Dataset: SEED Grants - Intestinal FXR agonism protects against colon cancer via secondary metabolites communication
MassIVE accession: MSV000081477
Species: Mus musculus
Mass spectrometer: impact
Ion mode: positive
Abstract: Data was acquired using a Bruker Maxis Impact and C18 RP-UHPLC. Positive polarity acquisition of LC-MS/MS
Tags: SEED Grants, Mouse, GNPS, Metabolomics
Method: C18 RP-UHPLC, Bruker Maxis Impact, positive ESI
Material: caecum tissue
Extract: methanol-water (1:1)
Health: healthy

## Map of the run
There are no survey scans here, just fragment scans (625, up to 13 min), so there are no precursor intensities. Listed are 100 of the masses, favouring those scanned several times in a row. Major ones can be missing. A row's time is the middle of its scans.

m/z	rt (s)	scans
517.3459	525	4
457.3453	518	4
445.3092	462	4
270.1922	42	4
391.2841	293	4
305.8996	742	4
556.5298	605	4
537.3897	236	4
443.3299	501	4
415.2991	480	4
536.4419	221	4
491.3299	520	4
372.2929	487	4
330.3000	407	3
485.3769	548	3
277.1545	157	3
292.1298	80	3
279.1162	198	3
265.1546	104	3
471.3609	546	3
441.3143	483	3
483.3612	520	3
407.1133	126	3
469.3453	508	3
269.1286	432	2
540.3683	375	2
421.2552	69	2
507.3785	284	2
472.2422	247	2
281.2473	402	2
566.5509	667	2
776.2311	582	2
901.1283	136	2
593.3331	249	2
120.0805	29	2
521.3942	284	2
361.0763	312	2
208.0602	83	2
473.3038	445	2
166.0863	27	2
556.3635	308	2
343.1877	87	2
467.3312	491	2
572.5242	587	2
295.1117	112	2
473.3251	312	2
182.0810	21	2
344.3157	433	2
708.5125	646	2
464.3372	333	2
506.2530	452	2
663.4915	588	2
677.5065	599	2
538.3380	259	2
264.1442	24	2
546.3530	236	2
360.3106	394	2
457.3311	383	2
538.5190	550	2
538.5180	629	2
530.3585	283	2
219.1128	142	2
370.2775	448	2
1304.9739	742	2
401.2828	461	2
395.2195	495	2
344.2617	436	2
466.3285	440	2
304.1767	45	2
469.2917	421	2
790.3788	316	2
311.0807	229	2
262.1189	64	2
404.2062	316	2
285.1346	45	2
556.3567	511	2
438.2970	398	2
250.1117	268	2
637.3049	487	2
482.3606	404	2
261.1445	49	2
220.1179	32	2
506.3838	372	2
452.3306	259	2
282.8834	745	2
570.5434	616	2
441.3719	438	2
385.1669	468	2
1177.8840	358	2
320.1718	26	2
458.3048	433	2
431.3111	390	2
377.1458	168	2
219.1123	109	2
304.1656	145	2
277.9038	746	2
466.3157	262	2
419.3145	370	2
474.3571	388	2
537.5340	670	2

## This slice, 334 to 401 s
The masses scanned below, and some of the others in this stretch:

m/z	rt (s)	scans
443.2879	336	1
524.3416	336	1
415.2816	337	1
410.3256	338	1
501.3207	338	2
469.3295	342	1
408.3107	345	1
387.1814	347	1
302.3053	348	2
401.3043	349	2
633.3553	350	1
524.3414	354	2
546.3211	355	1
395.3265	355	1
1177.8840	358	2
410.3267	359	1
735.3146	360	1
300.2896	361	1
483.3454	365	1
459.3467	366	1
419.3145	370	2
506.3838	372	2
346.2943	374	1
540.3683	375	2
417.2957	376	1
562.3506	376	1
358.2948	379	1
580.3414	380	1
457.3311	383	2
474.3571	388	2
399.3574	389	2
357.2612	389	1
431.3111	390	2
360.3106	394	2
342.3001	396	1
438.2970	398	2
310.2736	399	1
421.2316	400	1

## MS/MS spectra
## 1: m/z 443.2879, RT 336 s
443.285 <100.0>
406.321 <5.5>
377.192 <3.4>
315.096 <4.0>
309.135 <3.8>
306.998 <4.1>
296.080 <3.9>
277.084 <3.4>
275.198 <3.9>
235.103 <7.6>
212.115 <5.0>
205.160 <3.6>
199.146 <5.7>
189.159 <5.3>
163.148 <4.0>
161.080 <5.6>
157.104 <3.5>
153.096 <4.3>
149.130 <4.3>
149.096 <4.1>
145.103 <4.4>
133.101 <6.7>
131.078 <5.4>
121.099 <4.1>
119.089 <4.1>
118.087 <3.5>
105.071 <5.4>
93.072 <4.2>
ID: Ion formula probably C24H40N2NaO4+. This ion alone may not settle the call.

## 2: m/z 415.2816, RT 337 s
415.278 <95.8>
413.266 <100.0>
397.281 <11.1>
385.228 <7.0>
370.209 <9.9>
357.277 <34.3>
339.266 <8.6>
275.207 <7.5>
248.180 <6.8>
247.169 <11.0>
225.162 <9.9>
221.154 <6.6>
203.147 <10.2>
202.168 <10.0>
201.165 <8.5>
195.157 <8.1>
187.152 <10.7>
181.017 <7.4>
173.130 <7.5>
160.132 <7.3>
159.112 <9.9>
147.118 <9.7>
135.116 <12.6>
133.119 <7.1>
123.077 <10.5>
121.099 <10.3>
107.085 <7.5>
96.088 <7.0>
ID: By mass alone: 159.112 C7H15N2O2+, 107.085 C8H11+. Tentative formulas, best first: C24H40NaO4+ 0.21.

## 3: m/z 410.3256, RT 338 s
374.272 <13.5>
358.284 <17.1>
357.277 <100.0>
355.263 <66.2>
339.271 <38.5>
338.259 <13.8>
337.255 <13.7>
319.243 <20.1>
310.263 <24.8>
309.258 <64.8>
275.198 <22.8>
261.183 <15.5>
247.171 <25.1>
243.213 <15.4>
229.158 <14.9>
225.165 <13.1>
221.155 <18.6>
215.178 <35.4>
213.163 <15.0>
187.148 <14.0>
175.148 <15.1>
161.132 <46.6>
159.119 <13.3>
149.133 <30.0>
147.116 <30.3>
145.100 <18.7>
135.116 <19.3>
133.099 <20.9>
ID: Composition C24H44NO4+; not identified further.

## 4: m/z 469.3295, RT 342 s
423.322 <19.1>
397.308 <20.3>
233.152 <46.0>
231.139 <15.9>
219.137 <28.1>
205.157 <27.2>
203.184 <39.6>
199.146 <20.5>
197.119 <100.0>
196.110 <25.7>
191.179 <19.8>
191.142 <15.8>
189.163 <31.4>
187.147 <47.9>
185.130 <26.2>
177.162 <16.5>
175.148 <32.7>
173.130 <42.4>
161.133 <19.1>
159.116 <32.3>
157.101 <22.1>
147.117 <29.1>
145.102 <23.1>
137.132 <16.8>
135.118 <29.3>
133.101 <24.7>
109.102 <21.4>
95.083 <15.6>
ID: Composition C30H45O4+; not identified further.

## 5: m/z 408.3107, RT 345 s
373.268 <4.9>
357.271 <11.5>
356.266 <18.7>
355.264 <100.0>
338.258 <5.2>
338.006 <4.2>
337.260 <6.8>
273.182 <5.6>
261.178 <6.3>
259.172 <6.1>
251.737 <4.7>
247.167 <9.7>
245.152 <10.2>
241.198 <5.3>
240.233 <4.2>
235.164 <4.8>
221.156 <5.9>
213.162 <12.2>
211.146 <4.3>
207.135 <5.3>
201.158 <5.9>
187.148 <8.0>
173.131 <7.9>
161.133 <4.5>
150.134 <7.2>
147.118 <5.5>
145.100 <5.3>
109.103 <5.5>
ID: Composition C24H42NO4+; not identified further. (p = 0.99). Class: Steroids and steroid derivatives.
Assigned peaks:
m/z 355.264 C24H35O2+ loss of 2 H2O + NH3
m/z 187.148 C14H19+
m/z 161.133 C12H17+

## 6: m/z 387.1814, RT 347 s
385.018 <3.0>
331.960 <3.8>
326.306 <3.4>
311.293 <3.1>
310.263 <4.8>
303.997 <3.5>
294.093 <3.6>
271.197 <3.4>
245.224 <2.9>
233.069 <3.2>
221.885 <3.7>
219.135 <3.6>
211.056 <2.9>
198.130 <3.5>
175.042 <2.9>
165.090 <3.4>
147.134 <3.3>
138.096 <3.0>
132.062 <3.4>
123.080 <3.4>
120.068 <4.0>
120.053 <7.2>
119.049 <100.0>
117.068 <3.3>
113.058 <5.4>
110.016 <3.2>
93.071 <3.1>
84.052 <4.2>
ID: Ion formula probably C22H27O6+. A better scan would help confirm this. (p = 0.68).
Assigned peaks:
m/z 119.049 C8H7O+

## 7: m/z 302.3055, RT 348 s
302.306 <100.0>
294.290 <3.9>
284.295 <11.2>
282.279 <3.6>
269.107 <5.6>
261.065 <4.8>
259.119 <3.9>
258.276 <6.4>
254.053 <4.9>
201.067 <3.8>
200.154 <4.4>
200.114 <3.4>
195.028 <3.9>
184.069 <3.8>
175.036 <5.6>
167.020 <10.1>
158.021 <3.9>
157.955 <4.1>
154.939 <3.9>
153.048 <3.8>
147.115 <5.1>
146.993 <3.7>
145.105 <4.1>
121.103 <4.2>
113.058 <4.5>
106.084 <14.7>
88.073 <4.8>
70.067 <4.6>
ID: Ion formula probably C18H40NO2+.

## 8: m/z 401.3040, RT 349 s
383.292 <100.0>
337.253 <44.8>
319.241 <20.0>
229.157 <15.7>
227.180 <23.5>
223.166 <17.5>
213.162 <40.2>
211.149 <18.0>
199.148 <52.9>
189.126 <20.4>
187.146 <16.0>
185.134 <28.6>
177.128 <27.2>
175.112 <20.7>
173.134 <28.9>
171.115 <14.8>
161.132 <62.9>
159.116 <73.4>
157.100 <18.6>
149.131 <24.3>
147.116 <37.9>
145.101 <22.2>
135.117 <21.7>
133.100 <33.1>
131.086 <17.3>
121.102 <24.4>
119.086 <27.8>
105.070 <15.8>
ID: Composition C26H41O3+; not identified further. (p = 1.00). Class: Steroids and steroid derivatives.
Assigned peaks:
m/z 337.253 C24H33O+
m/z 319.241 C24H31+
m/z 227.180 C17H23+
m/z 199.148 C15H19+
m/z 189.126 C13H17O+
m/z 177.128 C12H17O+
m/z 175.112 C12H15O+
m/z 161.132 C12H17+
m/z 159.116 C12H15+
m/z 157.100 C12H13+
m/z 147.116 C11H15+
m/z 145.101 C11H13+
m/z 135.117 C10H15+
m/z 133.100 C10H13+
m/z 131.086 C10H11+
m/z 119.086 C9H11+
m/z 105.070 C8H9+

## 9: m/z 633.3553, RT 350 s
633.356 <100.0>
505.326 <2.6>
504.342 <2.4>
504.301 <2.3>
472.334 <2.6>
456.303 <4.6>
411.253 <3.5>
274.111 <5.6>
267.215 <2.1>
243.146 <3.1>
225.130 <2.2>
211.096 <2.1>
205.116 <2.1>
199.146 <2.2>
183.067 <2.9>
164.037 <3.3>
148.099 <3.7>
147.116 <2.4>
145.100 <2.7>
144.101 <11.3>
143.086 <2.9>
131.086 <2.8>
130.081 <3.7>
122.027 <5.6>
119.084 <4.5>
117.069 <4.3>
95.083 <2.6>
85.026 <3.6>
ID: By mass alone: 144.101 C7H14NO2+, 131.086 C10H11+.

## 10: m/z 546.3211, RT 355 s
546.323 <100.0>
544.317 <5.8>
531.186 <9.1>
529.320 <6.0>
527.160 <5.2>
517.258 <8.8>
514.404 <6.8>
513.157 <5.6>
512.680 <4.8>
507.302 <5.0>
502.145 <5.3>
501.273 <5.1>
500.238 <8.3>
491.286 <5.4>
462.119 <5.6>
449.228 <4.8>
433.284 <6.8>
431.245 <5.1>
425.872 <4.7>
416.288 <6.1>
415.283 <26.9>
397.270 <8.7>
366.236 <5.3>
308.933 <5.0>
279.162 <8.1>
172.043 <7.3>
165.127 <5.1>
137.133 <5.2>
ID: Composition C29H49NNaO5S+; not identified further. A better scan would help confirm this.

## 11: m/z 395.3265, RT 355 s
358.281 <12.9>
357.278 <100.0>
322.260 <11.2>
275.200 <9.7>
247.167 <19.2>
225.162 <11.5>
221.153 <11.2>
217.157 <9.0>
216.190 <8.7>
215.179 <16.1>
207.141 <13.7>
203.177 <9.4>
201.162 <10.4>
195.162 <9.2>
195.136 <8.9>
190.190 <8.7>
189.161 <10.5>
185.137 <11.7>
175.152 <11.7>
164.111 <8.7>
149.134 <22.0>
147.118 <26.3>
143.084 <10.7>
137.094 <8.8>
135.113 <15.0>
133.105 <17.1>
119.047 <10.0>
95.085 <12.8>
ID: Composition C23H43N2O3+; not identified further. A better scan would help confirm this. Some main peaks are unassigned, so the spectrum may be mixed.

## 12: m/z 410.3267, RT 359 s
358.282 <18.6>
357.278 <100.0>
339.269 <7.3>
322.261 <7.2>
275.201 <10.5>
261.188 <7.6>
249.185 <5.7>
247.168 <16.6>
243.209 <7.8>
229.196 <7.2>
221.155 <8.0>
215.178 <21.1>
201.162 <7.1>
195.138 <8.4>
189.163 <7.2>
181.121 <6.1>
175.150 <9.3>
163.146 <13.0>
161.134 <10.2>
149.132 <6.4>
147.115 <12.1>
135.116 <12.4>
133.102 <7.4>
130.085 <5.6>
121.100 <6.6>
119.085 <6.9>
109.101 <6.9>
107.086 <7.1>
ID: Likely formula C24H40O4 ([M+NH4]+, ion C24H44NO4+). (p = 0.88). Class: Steroids and steroid derivatives.
Possible structures for C24H40O4 [M+NH4]+ (probability):
Deoxycholic acid, CC(CCC(=O)O)C1CCC2C3CCC4CC(O)CCC4(C)C3CC(O)C12C, p=0.28
none of these, p=0.72
Assigned peaks:
m/z 357.278 C24H37O2+ loss of 2 H2O + NH3
m/z 339.269 C24H35O+
m/z 215.178 C16H23+
m/z 195.138 C12H19O2+
m/z 189.163 C14H21+
m/z 181.121 C11H17O2+
m/z 149.132 C11H17+
m/z 135.116 C10H15+
m/z 119.085 C9H11+
m/z 109.101 C8H13+
m/z 107.086 C8H11+

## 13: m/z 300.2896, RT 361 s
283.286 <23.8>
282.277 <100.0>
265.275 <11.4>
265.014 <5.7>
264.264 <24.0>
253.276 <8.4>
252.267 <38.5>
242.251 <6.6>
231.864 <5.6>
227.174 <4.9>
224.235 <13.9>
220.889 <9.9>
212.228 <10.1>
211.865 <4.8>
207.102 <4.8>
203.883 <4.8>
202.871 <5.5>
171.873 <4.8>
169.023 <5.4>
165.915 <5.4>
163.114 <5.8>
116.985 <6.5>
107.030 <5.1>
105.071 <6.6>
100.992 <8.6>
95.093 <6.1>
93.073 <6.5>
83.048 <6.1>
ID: Composition C18H38NO2+; not identified further.

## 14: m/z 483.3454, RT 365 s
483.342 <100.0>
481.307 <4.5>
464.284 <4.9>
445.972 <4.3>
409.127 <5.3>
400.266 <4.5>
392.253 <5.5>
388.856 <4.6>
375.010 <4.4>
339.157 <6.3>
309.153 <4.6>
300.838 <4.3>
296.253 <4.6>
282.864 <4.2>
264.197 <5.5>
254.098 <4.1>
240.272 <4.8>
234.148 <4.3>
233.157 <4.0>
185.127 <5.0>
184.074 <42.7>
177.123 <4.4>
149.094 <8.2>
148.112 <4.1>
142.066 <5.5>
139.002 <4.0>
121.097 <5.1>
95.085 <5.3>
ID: By mass alone: 148.112 C10H14N+, 121.097 C4H13N2O2+, 95.085 C7H11+.

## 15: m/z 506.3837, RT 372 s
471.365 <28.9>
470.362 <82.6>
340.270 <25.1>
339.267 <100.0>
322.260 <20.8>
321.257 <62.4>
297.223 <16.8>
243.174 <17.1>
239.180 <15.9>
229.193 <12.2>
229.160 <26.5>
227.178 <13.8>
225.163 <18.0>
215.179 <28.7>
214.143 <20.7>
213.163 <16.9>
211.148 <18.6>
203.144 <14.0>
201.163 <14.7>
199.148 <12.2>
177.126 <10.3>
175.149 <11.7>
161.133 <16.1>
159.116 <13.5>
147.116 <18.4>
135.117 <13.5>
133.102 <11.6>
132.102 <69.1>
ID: Composition C30H52NO5+; not identified further. (p = 1.00). Class: Steroids and steroid derivatives.
Assigned peaks:
m/z 470.362 C30H48NO3+ loss of 2 H2O
m/z 243.174 C17H23O+
m/z 225.163 C17H21+
m/z 215.179 C16H23+
m/z 214.143 C11H20NO3+
m/z 213.163 C16H21+
m/z 211.148 C16H19+
m/z 203.144 C14H19O+
m/z 201.163 C15H21+
m/z 199.148 C15H19+
m/z 175.149 C13H19+
m/z 161.133 C12H17+
m/z 159.116 C12H15+
m/z 147.116 C11H15+
m/z 135.117 C10H15+
m/z 132.102 C6H14NO2+

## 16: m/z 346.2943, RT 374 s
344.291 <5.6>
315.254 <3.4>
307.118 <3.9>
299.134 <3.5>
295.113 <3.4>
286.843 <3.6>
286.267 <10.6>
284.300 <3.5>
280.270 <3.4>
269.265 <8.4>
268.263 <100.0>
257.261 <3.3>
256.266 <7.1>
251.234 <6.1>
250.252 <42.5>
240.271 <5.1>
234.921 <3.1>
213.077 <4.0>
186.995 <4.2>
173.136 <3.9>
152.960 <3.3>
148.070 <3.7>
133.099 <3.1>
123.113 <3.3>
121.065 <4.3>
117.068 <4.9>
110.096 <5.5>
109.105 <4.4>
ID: Ion formula probably C19H40NO4+. (p = 0.80).
Assigned peaks:
m/z 268.263 C17H34NO+ loss of C2H6O3
m/z 250.252 C17H32N+
m/z 121.065 C8H9O+
m/z 110.096 C7H12N+

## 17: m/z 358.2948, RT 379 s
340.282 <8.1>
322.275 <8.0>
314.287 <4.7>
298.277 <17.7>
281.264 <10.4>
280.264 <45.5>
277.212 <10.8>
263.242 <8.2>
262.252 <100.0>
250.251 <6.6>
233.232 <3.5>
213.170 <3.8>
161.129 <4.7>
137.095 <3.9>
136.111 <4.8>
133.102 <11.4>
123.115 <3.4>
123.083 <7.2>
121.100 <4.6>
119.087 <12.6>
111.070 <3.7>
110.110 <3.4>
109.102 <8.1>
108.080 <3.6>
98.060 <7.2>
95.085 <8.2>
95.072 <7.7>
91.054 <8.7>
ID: Composition C20H40NO4+; not identified further. (p = 1.00).
Assigned peaks:
m/z 322.275 C20H36NO2+ loss of 2 H2O
m/z 280.264 C18H34NO+ loss of C2H6O3
m/z 262.252 C18H32N+
m/z 136.111 C9H14N+
m/z 121.100 C9H13+
m/z 109.102 C8H13+
m/z 98.060 C5H8NO+
m/z 95.085 C7H11+
m/z 91.054 C7H7+

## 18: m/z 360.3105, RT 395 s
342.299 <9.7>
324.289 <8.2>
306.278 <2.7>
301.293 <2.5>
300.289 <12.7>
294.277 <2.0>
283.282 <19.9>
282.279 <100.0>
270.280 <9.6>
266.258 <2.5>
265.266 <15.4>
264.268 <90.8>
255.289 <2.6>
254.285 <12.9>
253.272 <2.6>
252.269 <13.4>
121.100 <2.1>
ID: A weak lead: Cer 20:0;O3, C20H41NO4, [M+H]+. (p = 0.69).
Assigned peaks:
m/z 342.299 C20H40NO3+ loss of H2O
m/z 324.289 C20H38NO2+ loss of 2 H2O
m/z 300.289 C18H38NO2+ loss of C2H4O2
m/z 282.279 C18H36NO+ loss of C2H6O3
m/z 270.280 C17H36NO+ loss of C3H6O3
m/z 264.268 C18H34N+
m/z 254.285 C17H36N+
m/z 252.269 C17H34N+

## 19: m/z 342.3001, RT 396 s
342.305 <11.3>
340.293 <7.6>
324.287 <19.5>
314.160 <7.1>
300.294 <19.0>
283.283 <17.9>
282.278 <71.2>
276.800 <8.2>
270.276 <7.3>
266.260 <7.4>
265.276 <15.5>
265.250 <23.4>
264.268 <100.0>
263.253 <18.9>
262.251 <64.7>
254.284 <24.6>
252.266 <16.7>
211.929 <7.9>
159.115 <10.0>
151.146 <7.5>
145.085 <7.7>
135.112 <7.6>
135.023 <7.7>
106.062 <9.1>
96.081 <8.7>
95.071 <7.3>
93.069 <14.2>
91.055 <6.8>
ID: Elutes with scan 18, and the two masses fit one molecule, C20H41NO4, as [M+H]+ there and [M+H-H2O]+ here. The ion is then C20H40NO3+.
Assigned peaks:
m/z 282.278 C18H36NO+ loss of C2H4O2
m/z 264.268 C18H34N+ loss of C2H6O3
m/z 254.284 C17H36N+ loss of C3H4O3
m/z 96.081 C6H10N+
m/z 93.069 C7H9+
m/z 91.055 C7H7+

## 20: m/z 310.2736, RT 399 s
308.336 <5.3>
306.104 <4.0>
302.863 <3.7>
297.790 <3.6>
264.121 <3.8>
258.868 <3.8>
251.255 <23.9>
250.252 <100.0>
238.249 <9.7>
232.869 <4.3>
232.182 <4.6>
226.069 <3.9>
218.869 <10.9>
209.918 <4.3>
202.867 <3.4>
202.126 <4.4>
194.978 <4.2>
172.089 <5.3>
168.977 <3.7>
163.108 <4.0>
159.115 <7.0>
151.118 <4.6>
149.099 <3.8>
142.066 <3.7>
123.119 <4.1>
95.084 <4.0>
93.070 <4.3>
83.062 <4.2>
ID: Composition C19H36NO2+; not identified further. (p = 0.96).
Assigned peaks:
m/z 250.252 C17H32N+ loss of C2H4O2
m/z 93.070 C7H9+

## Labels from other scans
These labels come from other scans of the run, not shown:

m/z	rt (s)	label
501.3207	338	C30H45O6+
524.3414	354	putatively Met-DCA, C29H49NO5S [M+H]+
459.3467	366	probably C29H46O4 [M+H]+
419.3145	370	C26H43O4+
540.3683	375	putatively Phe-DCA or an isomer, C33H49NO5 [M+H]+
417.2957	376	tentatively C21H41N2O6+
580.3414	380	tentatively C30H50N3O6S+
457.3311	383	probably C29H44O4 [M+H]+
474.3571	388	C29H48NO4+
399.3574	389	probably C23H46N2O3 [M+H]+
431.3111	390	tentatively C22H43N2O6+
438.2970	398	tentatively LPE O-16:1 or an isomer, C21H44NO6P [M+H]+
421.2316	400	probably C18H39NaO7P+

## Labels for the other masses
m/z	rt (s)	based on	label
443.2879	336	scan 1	tentatively C24H40N2NaO4+
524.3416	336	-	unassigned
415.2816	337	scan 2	unassigned
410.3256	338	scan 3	probably C24H44NO4+
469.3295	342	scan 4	probably C30H45O4+
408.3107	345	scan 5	C24H42NO4+
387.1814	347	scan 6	tentatively C22H27O6+
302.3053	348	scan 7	tentatively C18H40NO2+
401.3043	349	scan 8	C26H41O3+
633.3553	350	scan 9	unassigned
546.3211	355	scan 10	probably C29H49NNaO5S+
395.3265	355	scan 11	probably C23H43N2O3+ (the spectrum may be mixed)
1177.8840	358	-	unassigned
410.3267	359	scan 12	probably C24H40O4 [M+NH4]+
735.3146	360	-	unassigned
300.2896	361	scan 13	probably C18H38NO2+
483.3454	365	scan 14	unassigned
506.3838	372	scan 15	C30H52NO5+
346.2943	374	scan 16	tentatively C19H40NO4+
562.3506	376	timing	probably [M+Na]+ of the molecule that gives 540.3683 (putatively Phe-DCA or an isomer)
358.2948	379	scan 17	C20H40NO4+
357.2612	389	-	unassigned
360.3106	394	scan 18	tentatively Cer 20:0;O3, C20H41NO4 [M+H]+
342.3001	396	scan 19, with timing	probably [M+H-H2O]+ of the molecule that gives 360.3106 (tentatively Cer 20:0;O3)
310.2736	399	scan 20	C19H36NO2+

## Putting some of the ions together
- At 375 s, 2 masses probably come from one molecule, putatively Phe-DCA or an isomer (C33H49NO5): 540.3683 [M+H]+ and 562.3506 [M+Na]+.
- At 394 s, 2 masses probably come from one molecule, tentatively Cer 20:0;O3 (C20H41NO4): 360.3106 [M+H]+ and 342.3001 [M+H-H2O]+.